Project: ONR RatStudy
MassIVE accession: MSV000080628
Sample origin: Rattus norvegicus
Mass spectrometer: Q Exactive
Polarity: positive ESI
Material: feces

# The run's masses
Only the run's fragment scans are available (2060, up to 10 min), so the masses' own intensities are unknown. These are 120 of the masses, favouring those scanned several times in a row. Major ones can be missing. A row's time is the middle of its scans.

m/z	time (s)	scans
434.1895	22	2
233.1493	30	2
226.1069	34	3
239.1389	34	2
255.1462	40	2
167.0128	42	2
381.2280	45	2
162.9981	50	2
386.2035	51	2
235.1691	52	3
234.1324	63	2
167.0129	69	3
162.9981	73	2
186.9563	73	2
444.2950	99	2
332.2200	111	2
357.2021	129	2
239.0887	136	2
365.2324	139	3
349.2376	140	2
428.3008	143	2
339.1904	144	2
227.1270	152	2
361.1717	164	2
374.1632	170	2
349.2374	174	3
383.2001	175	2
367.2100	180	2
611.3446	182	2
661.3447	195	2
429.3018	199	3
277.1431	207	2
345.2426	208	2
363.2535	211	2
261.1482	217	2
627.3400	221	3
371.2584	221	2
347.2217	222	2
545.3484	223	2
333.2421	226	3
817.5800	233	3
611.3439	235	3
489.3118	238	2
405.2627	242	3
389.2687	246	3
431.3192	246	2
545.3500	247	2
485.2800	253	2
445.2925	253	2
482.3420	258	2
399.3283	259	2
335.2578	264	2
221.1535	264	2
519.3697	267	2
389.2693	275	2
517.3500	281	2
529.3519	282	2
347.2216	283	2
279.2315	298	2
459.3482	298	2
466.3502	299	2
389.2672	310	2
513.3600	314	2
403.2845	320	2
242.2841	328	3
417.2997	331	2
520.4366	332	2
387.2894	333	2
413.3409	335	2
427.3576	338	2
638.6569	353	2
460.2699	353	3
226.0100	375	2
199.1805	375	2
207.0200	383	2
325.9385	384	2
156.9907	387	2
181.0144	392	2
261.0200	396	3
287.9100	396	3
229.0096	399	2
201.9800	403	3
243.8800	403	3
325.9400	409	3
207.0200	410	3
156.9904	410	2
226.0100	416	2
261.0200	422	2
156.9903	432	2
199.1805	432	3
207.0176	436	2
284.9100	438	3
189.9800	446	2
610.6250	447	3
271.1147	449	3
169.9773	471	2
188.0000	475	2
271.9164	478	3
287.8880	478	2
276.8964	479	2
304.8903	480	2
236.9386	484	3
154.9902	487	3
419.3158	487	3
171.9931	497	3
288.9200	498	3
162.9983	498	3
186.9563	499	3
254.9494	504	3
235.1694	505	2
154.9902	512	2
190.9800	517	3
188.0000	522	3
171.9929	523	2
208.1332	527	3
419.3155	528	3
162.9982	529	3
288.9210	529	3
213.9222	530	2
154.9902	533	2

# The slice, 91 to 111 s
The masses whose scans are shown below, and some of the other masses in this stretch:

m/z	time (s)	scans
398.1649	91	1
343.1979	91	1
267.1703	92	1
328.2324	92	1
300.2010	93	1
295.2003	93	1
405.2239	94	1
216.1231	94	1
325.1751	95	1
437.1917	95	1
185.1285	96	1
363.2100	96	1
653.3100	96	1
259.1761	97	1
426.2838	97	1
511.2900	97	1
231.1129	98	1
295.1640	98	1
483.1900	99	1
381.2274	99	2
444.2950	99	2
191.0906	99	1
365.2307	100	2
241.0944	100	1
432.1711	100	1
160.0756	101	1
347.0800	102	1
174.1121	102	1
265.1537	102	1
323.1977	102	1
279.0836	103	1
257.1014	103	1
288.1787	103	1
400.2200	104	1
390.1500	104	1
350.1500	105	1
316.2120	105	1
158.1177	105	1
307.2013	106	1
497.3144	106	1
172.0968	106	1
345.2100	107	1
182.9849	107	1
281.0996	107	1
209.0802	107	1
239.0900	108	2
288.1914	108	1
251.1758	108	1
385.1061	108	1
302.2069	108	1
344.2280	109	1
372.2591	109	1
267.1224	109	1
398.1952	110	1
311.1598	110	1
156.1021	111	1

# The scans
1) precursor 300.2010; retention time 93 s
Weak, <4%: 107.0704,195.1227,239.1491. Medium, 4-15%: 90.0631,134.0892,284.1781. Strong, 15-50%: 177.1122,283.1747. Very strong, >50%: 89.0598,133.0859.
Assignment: [M+NH4]+ of C12H26O7: Hexaethylene glycol, OCCOCCOCCOCCOCCOCCO. Class: Organooxygen compounds.
Structure candidates for C12H26O7 [M+NH4]+, most likely first: Hexaethylene glycol, OCCOCCOCCOCCOCCOCCO: 94%; other: 6%
Peaks: 89.0598 C4H9O2+ from *CCOCCO; 133.0859 C6H13O3+ from *CCOCCOCCO; 283.1747 C12H27O7+

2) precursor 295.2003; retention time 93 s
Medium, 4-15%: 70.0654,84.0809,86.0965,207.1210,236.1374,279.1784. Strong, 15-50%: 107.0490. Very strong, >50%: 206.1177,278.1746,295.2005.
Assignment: Ion formula probably C16H27N2O3+.
Peaks: 70.0654 C4H8N+; 84.0809 C5H10N+; 86.0965 C5H12N+; 107.0490 C7H7O+; 206.1177 C12H16NO2+; 278.1746 C16H24NO3+; 295.2005 precursor

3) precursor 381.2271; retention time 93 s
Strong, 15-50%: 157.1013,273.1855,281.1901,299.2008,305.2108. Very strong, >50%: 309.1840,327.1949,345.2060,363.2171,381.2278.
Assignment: Formula only (level 4): ion C21H33O6+; adduct uncertain.
Peaks: 157.1013 C12H13+; 273.1855 C18H25O2+; 281.1901 C20H25O+; 299.2008 C20H27O2+; 305.2108 C19H29O3+; 309.1840 C21H25O2+; 327.1949 C21H27O3+; 345.2060 C21H29O4+; 363.2171 C21H31O5+; 381.2278 precursor

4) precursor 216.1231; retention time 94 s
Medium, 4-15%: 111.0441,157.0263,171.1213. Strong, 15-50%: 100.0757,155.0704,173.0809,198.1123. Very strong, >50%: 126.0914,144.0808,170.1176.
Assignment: Ion C10H18NO4+, likely [M+H]+ of C10H17NO4; structure open.
Peaks: 100.0757 C5H10NO+; 111.0441 C6H7O2+; 126.0914 C7H12NO+; 144.0808 C10H10N+; 155.0704 C8H11O3+; 170.1176 C9H16NO2+; 173.0809 C8H13O4+; 198.1123 C10H16NO3+

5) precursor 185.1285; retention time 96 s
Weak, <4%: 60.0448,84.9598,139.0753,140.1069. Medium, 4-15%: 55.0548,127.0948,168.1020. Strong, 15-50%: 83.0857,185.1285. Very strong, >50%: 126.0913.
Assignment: Ion formula C9H17N2O2+; adduct and structure open.
Peaks: 55.0548 C4H7+; 83.0857 C6H11+; 126.0913 C7H12NO+; 168.1020 C9H14NO2+; 185.1285 precursor

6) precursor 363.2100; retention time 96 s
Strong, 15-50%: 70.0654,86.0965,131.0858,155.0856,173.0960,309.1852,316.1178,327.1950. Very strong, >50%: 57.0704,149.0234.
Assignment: By mass alone: 155.0856 C12H11+, 131.0858 C10H11+, 86.0965 C5H12N+, 70.0654 C4H8N+, 57.0704 C4H9+.

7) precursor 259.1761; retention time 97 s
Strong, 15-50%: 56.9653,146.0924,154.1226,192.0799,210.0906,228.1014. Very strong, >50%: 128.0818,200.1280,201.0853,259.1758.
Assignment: Ion formula C11H23N4O3+; adduct and structure open. This scan alone may not settle the call.

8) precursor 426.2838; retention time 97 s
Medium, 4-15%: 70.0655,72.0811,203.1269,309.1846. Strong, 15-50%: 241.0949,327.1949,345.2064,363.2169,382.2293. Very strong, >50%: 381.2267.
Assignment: Precursor loses C2H7N to 381.2267. Ranked ion formulas (unconfirmed): C23H40NO6+, score 0.51. Under C23H40NO6+: fragment formulas: 381.2267 C21H33O6+, 363.2169 C21H31O5+, 345.2064 C21H29O4+, 327.1949 C21H27O3+, 309.1846 C21H25O2+, 203.1269 C10H19O4+, 72.0811 C4H10N+, 70.0655 C4H8N+.

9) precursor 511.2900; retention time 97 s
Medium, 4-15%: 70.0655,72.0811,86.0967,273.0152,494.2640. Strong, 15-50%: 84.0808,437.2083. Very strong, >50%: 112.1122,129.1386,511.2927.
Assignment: Ion formula probably C28H39N4O5+. This ion alone may not settle the call.
Peaks: 70.0655 C4H8N+; 72.0811 C4H10N+; 84.0808 C5H10N+; 86.0967 C5H12N+; 112.1122 C7H14N+; 129.1386 C7H17N2+; 437.2083 C25H29N2O5+; 494.2640 C28H36N3O5+; 511.2927 precursor

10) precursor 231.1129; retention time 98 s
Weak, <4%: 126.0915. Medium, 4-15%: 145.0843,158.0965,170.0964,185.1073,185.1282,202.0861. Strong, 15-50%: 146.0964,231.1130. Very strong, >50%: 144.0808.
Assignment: Ion C13H15N2O2+, likely [M+H]+ of C13H14N2O2; structure open.
Peaks: 144.0808 C10H10N+; 146.0964 C10H12N+; 158.0965 C11H12N+; 170.0964 C12H12N+; 185.1073 C12H13N2+; 202.0861 C12H12NO2+; 231.1130 precursor

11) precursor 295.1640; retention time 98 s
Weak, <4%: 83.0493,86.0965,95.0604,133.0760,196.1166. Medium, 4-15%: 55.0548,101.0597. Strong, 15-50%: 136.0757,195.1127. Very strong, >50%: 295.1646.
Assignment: Ion formula C15H23N2O4+; adduct and structure open.
Peaks: 55.0548 C4H7+; 83.0493 C5H7O+; 86.0965 C5H12N+; 95.0604 C5H7N2+; 101.0597 C5H9O2+; 133.0760 C8H9N2+; 136.0757 C8H10NO+; 195.1127 C10H15N2O2+; 295.1646 precursor

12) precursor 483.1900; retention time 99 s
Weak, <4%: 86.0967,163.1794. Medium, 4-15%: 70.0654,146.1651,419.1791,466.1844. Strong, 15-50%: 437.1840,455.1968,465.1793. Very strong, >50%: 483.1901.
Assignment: Precursor loses H2O to 465.1793, CO to 455.1968, CH2O2 to 437.1840. By mass alone: 146.1651 C7H20N3+, 86.0967 C5H12N+, 70.0654 C4H8N+.

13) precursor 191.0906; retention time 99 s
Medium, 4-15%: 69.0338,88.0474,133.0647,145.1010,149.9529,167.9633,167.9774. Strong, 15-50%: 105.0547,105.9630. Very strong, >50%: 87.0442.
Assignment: Ion formula probably C8H15O5+. This scan alone may not settle the call.
Peaks: 69.0338 C4H5O+; 87.0442 C4H7O2+; 105.0547 C4H9O3+

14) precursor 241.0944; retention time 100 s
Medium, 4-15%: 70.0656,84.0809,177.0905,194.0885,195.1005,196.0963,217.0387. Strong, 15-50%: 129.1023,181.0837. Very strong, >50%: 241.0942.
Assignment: Ion formula probably C12H14N2NaO2+. This ion alone may not settle the call.

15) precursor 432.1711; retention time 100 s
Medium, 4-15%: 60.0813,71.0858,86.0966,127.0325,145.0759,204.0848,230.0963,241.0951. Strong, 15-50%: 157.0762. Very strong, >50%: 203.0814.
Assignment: By mass alone: 157.0762 C10H9N2+, 145.0759 C9H9N2+, 86.0966 C5H12N+, 71.0858 C5H11+, 60.0813 C3H10N+. Ranked ion formulas (unconfirmed): C20H26N5O4S+, score 0.08.

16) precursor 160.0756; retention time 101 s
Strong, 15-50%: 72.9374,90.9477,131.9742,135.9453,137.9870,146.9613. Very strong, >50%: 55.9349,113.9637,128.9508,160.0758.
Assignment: Ion formula probably C10H10NO+. Much of the strong signal is not assigned to this ion.

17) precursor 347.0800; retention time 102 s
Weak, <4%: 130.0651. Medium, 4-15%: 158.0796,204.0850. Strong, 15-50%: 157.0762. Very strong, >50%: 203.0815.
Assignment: By mass alone: 157.0762 C10H9N2+. Ranked ion formulas (unconfirmed): C15H15N4O4S+, score 0.37.

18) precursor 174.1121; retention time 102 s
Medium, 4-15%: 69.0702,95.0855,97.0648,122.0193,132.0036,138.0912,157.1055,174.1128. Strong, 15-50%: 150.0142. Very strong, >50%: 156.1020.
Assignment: Ion formula C8H16NO3+; adduct and structure open.
Peaks: 69.0702 C5H9+; 95.0855 C7H11+; 97.0648 C6H9O+; 138.0912 C8H12NO+; 156.1020 C8H14NO2+; 174.1128 precursor

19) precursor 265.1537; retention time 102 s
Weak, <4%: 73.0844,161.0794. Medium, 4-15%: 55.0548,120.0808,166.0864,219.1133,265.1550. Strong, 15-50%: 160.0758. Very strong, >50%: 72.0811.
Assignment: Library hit: Valylphenylalanine; C14H20N2O3; [M+H]+; CC(C)C(N)C(=O)NC(Cc1ccccc1)C(=O)O. Compound class: Organic acids and derivatives / Carboxylic acids and derivatives.
Peaks: 55.0548 C4H7+; 72.0811 C4H10N+ valine immonium; 120.0808 C8H10N+ phenylalanine immonium; 166.0864 C9H12NO2+ from *NC(Cc1ccccc1)C(=O)O; 265.1550 precursor

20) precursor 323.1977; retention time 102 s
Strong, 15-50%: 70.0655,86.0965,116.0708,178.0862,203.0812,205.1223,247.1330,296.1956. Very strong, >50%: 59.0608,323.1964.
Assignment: Ion formula probably C17H27N2O4+.
Peaks: 59.0608 C2H7N2+; 70.0655 C4H8N+; 86.0965 C5H12N+; 116.0708 C5H10NO2+; 178.0862 C10H12NO2+; 205.1223 C13H17O2+; 247.1330 C15H19O3+; 323.1964 precursor

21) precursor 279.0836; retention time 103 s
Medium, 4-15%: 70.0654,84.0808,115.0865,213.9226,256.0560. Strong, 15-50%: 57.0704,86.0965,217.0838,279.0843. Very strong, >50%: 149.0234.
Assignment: By mass alone: 115.0865 C5H11N2O+, 86.0965 C5H12N+, 84.0808 C5H10N+, 70.0654 C4H8N+, 57.0704 C4H9+. Ranked ion formulas (unconfirmed): C10H19N2O3S2+, score 0.11.

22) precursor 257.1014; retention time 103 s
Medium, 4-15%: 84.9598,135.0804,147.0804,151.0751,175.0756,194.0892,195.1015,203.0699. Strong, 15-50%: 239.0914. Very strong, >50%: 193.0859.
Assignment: Ion C12H17O6+, likely [M+H]+ of C12H16O6; structure open.
Peaks: 135.0804 C9H11O+; 147.0804 C10H11O+; 151.0751 C9H11O2+; 175.0756 C11H11O2+; 193.0859 C11H13O3+; 195.1015 C11H15O3+; 203.0699 C12H11O3+; 239.0914 C12H15O5+

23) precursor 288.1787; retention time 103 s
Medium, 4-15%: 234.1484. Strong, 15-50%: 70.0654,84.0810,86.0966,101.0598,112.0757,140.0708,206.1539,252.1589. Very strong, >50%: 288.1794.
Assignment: Ion C14H26NO5+, likely [M+H]+ of C14H25NO5; structure open. This scan alone may not settle the call.
Peaks: 70.0654 C4H8N+; 84.0810 C5H10N+; 86.0966 C5H12N+; 101.0598 C5H9O2+; 112.0757 C6H10NO+; 140.0708 C7H10NO2+; 206.1539 C13H20NO+; 234.1484 C14H20NO2+; 252.1589 C14H22NO3+; 288.1794 precursor

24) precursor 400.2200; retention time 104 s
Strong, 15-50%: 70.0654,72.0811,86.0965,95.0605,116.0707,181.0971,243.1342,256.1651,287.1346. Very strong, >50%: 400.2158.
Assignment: By mass alone: 116.0707 C5H10NO2+, 95.0605 C5H7N2+, 86.0965 C5H12N+, 72.0811 C4H10N+, 70.0654 C4H8N+.

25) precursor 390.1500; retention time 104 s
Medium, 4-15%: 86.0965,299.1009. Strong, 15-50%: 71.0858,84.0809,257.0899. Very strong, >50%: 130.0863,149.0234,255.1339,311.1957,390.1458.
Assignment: By mass alone: 86.0965 C5H12N+, 84.0809 C5H10N+, 71.0858 C5H11+.

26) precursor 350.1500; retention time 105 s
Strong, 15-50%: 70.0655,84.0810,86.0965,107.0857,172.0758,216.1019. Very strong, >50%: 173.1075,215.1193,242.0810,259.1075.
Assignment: Ranked ion formulas (unconfirmed): C20H20N3O3+, score 0.61. If right, neutral C20H19N3O3, [M+H]+. Under C20H20N3O3+: fragments: 259.1075 C14H15N2O3+, 242.0810 C14H12NO3+, 216.1019 C13H14NO2+, 215.1193 C13H15N2O+, 173.1075 C11H13N2+, 172.0758 C11H10NO+, 107.0857 C8H11+, 86.0965 C5H12N+, 84.0810 C5H10N+, 70.0655 C4H8N+.

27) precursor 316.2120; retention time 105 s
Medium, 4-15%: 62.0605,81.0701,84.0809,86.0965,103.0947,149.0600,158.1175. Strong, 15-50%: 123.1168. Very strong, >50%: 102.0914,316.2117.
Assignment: Ion C16H30NO5+, likely [M+H]+ of C16H29NO5; structure open. Class: Fatty Acyls.
Structure candidates for C16H29NO5 [M+H]+, most likely first: COC(=O)CCC(=O)OCCN1C(C)(C)CC(O)CC1(C)C: 11%; CC1(C)CC(OC(=O)CCCC(=O)O)CC(C)(C)N1CCO (in silico): 3%; COC(=O)CCC(=O)OC1CC(C)(C)N(CCO)C(C)(C)C1 (in silico): 3%; other: 83%
Peaks: 62.0605 C2H8NO+; 81.0701 C6H9+; 84.0809 C5H10N+; 86.0965 C5H12N+; 102.0914 C5H12NO+; 123.1168 C9H15+; 149.0600 C9H9O2+; 158.1175 C8H16NO2+; 316.2117 precursor

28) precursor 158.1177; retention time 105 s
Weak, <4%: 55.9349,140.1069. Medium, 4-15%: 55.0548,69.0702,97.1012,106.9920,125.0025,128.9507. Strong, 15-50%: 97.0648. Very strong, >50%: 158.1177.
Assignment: Ion formula C8H16NO2+; adduct and structure open.
Peaks: 55.0548 C4H7+; 69.0702 C5H9+; 97.0648 C6H9O+; 97.1012 C7H13+; 140.1069 C8H14NO+; 158.1177 precursor

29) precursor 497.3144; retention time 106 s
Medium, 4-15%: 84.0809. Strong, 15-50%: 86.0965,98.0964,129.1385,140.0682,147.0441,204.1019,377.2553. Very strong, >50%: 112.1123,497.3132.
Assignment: Ion C28H41N4O4+, likely [M+H]+ of C28H40N4O4; structure open.
Structure candidates for C28H40N4O4 [M+H]+, most likely first: O=C1CC(c2ccc(O)cc2)NCCCNCCCCN(C(=O)CCc2ccc(O)cc2)CCCN1 (in silico): 20%; other: 80%
Peaks: 84.0809 C5H10N+; 86.0965 C5H12N+; 98.0964 C6H12N+; 112.1123 C7H14N+; 129.1385 C7H17N2+; 147.0441 C9H7O2+; 204.1019 C12H14NO2+; 377.2553 C20H33N4O3+; 497.3132 precursor

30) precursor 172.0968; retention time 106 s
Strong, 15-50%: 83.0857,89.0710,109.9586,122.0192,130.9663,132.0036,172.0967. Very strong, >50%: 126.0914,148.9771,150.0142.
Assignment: Ion formula probably C8H14NO3+. Much of the strong signal is not assigned to this ion.

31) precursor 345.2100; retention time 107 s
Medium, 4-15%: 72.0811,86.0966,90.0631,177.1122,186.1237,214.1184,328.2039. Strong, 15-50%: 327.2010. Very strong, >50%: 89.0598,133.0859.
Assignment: Ion C15H29N4O5+, likely [M+H]+ of C15H28N4O5; structure open.
Peaks: 72.0811 C4H10N+; 86.0966 C5H12N+; 89.0598 C4H9O2+; 133.0859 C6H13O3+; 177.1122 C8H17O4+; 186.1237 C8H16N3O2+; 214.1184 C9H16N3O3+; 327.2010 C15H27N4O4+

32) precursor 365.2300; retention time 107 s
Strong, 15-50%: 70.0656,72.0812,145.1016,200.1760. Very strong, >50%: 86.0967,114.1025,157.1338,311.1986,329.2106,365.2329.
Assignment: Precursor loses 2 H2O to 329.2106, 3 H2O to 311.1986. By mass alone: 145.1016 C11H13+, 86.0967 C5H12N+, 72.0812 C4H10N+, 70.0656 C4H8N+.

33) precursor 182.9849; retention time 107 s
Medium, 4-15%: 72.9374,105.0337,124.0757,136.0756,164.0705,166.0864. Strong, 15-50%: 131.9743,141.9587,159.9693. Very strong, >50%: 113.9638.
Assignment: Likely inorganic or metal-containing ion.

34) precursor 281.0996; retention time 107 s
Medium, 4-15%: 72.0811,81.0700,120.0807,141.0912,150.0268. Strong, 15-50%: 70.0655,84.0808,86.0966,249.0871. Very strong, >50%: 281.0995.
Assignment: By mass alone: 120.0807 C8H10N+, 86.0966 C5H12N+, 84.0808 C5H10N+, 81.0700 C6H9+, 72.0811 C4H10N+, 70.0655 C4H8N+.

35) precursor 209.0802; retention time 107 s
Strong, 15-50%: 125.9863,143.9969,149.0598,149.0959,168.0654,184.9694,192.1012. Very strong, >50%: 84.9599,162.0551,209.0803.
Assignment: Ion formula probably C11H13O4+. Much of the strong signal is not assigned to this ion.

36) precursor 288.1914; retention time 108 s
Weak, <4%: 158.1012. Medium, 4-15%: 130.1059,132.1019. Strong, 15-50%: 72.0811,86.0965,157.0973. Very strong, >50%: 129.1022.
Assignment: Ion C13H26N3O4+, likely [M+H]+ of C13H25N3O4; structure open. Class: Carboxylic acids and derivatives.
Structure candidates for C13H25N3O4 [M+H]+, most likely first: Gly-Val-Leu, CC(C)CC(NC(=O)C(NC(=O)CN)C(C)C)C(=O)O: 32%; Gly-Val-Ile, CCC(C)C(NC(=O)C(NC(=O)CN)C(C)C)C(=O)O: 7%; other: 61%
Peaks: 72.0811 C4H10N+; 86.0965 C5H12N+; 129.1022 C6H13N2O+; 132.1019 C6H14NO2+; 157.0973 C7H13N2O2+

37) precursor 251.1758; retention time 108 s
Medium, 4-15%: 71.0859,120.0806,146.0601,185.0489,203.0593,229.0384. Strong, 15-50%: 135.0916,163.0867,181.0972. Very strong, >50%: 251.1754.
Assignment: Ion C14H23N2O2+, likely [M+H]+ of C14H22N2O2; structure open.
Peaks: 71.0859 C5H11+; 120.0806 C8H10N+; 135.0916 C8H11N2+; 163.0867 C9H11N2O+; 181.0972 C9H13N2O2+; 251.1754 precursor

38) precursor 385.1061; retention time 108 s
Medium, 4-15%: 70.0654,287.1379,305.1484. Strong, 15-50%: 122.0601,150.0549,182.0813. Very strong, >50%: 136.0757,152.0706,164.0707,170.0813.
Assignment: Precursor loses SO3 to 305.1484. By mass alone: 70.0654 C4H8N+. Ranked ion formulas (unconfirmed): C16H21N2O7S+, score 0.32.

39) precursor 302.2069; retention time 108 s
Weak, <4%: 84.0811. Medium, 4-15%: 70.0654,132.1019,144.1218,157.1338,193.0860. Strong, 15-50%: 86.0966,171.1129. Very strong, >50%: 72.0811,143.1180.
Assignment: Ion C14H28N3O4+, likely [M+H]+ of C14H27N3O4; structure open.
Structure candidates for C14H27N3O4 [M+H]+, most likely first: Ala-Val-Ile, CCC(C)C(NC(=O)C(NC(=O)C(C)N)C(C)C)C(=O)O: 18%; Ala-Val-Leu, CC(C)CC(NC(=O)C(NC(=O)C(C)N)C(C)C)C(=O)O: 12%; other: 70%
Peaks: 70.0654 C4H8N+; 72.0811 C4H10N+; 86.0966 C5H12N+; 132.1019 C6H14NO2+; 143.1180 C7H15N2O+; 157.1338 C8H17N2O+; 171.1129 C8H15N2O2+

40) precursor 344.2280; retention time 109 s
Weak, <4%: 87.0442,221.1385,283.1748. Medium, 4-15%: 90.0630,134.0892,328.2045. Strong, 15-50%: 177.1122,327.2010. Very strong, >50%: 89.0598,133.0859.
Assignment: Tentatively heptaethylene glycol, OCCOCCOCCOCCOCCOCCOCCO (C14H30O8, [M+NH4]+). Class: Organooxygen compounds.
Structure candidates for C14H30O8 [M+NH4]+, most likely first: heptaethylene glycol, OCCOCCOCCOCCOCCOCCOCCO: 70%; other: 30%
Peaks: 89.0598 C4H9O2+; 133.0859 C6H13O3+; 177.1122 C8H17O4+; 327.2010 C14H31O8+

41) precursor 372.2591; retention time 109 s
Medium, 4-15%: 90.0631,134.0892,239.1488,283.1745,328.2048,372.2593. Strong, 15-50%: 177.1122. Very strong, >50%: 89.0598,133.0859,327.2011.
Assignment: Ion C16H38NO8+, likely [M+NH4]+ of C16H34O8; structure open. Class: Organooxygen compounds.
Structure candidates for C16H34O8 [M+NH4]+, most likely first: CCOCCOCCOCCOCCOCCOCCOCCO: 20%; other: 80%
Peaks: 89.0598 C4H9O2+; 133.0859 C6H13O3+; 177.1122 C8H17O4+; 239.1488 C10H23O6+; 283.1745 C12H27O7+; 327.2011 C14H31O8+; 372.2593 precursor

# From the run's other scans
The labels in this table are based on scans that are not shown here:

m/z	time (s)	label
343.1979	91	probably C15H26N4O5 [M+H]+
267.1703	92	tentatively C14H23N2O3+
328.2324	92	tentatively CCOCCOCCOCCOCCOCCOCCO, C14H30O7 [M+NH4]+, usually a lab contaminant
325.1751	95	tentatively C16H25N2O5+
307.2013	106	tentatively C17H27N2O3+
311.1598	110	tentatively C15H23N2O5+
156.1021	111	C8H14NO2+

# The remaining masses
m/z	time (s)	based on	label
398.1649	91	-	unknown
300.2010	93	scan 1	Hexaethylene glycol, C12H26O7 [M+NH4]+, usually a lab contaminant
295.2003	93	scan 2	tentatively C16H27N2O3+
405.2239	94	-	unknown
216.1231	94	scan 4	probably C10H17NO4 [M+H]+
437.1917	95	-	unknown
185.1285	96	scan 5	C9H17N2O2+
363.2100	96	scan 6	unknown
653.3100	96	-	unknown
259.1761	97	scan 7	probably C11H23N4O3+
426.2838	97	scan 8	unknown
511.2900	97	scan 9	tentatively C28H39N4O5+
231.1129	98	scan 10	probably C13H14N2O2 [M+H]+
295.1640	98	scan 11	C15H23N2O4+
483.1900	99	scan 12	unknown
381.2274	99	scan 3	C21H33O6+
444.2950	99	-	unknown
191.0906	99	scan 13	tentatively C8H15O5+
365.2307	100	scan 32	unknown
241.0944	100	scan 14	tentatively C12H14N2NaO2+
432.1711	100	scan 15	unknown
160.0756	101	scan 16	tentatively C10H10NO+ (the spectrum may be mixed)
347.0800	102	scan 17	unknown
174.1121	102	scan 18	C8H16NO3+
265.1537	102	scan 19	putatively Valylphenylalanine, C14H20N2O3 [M+H]+
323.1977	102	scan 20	tentatively C17H27N2O4+
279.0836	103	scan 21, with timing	probably [M+Na]+ of the molecule that gives 257.1014 (C12H16O6)
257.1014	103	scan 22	probably C12H16O6 [M+H]+
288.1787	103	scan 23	probably C14H25NO5 [M+H]+
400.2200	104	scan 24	unknown
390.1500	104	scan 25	unknown
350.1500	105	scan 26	unknown
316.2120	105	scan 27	probably C16H29NO5 [M+H]+
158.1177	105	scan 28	C8H16NO2+
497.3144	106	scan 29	probably C28H40N4O4 [M+H]+
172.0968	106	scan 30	tentatively C8H14NO3+ (the spectrum may be mixed)
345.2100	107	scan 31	probably C15H28N4O5 [M+H]+
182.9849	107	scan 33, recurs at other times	probably an inorganic or metal-containing ion (perhaps background, or a peak's tail)
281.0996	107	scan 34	unknown
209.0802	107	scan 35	tentatively C11H13O4+ (the spectrum may be mixed)
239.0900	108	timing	probably [M+H-H2O]+ of the molecule that gives 257.1014 (C12H16O6)
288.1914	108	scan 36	probably C13H25N3O4 [M+H]+
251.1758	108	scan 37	probably C14H22N2O2 [M+H]+
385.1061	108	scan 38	unknown
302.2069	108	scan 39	probably C14H27N3O4 [M+H]+
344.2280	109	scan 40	tentatively heptaethylene glycol, C14H30O8 [M+NH4]+, usually a lab contaminant
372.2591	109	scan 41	probably C16H34O8 [M+NH4]+, in a PEG-type series, so probably a contaminant
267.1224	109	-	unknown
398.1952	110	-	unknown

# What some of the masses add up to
- At 103 s, 3 masses probably come from one molecule, C12H16O6: 257.1014 [M+H]+, 279.0836 [M+Na]+ and 239.0900 [M+H-H2O]+.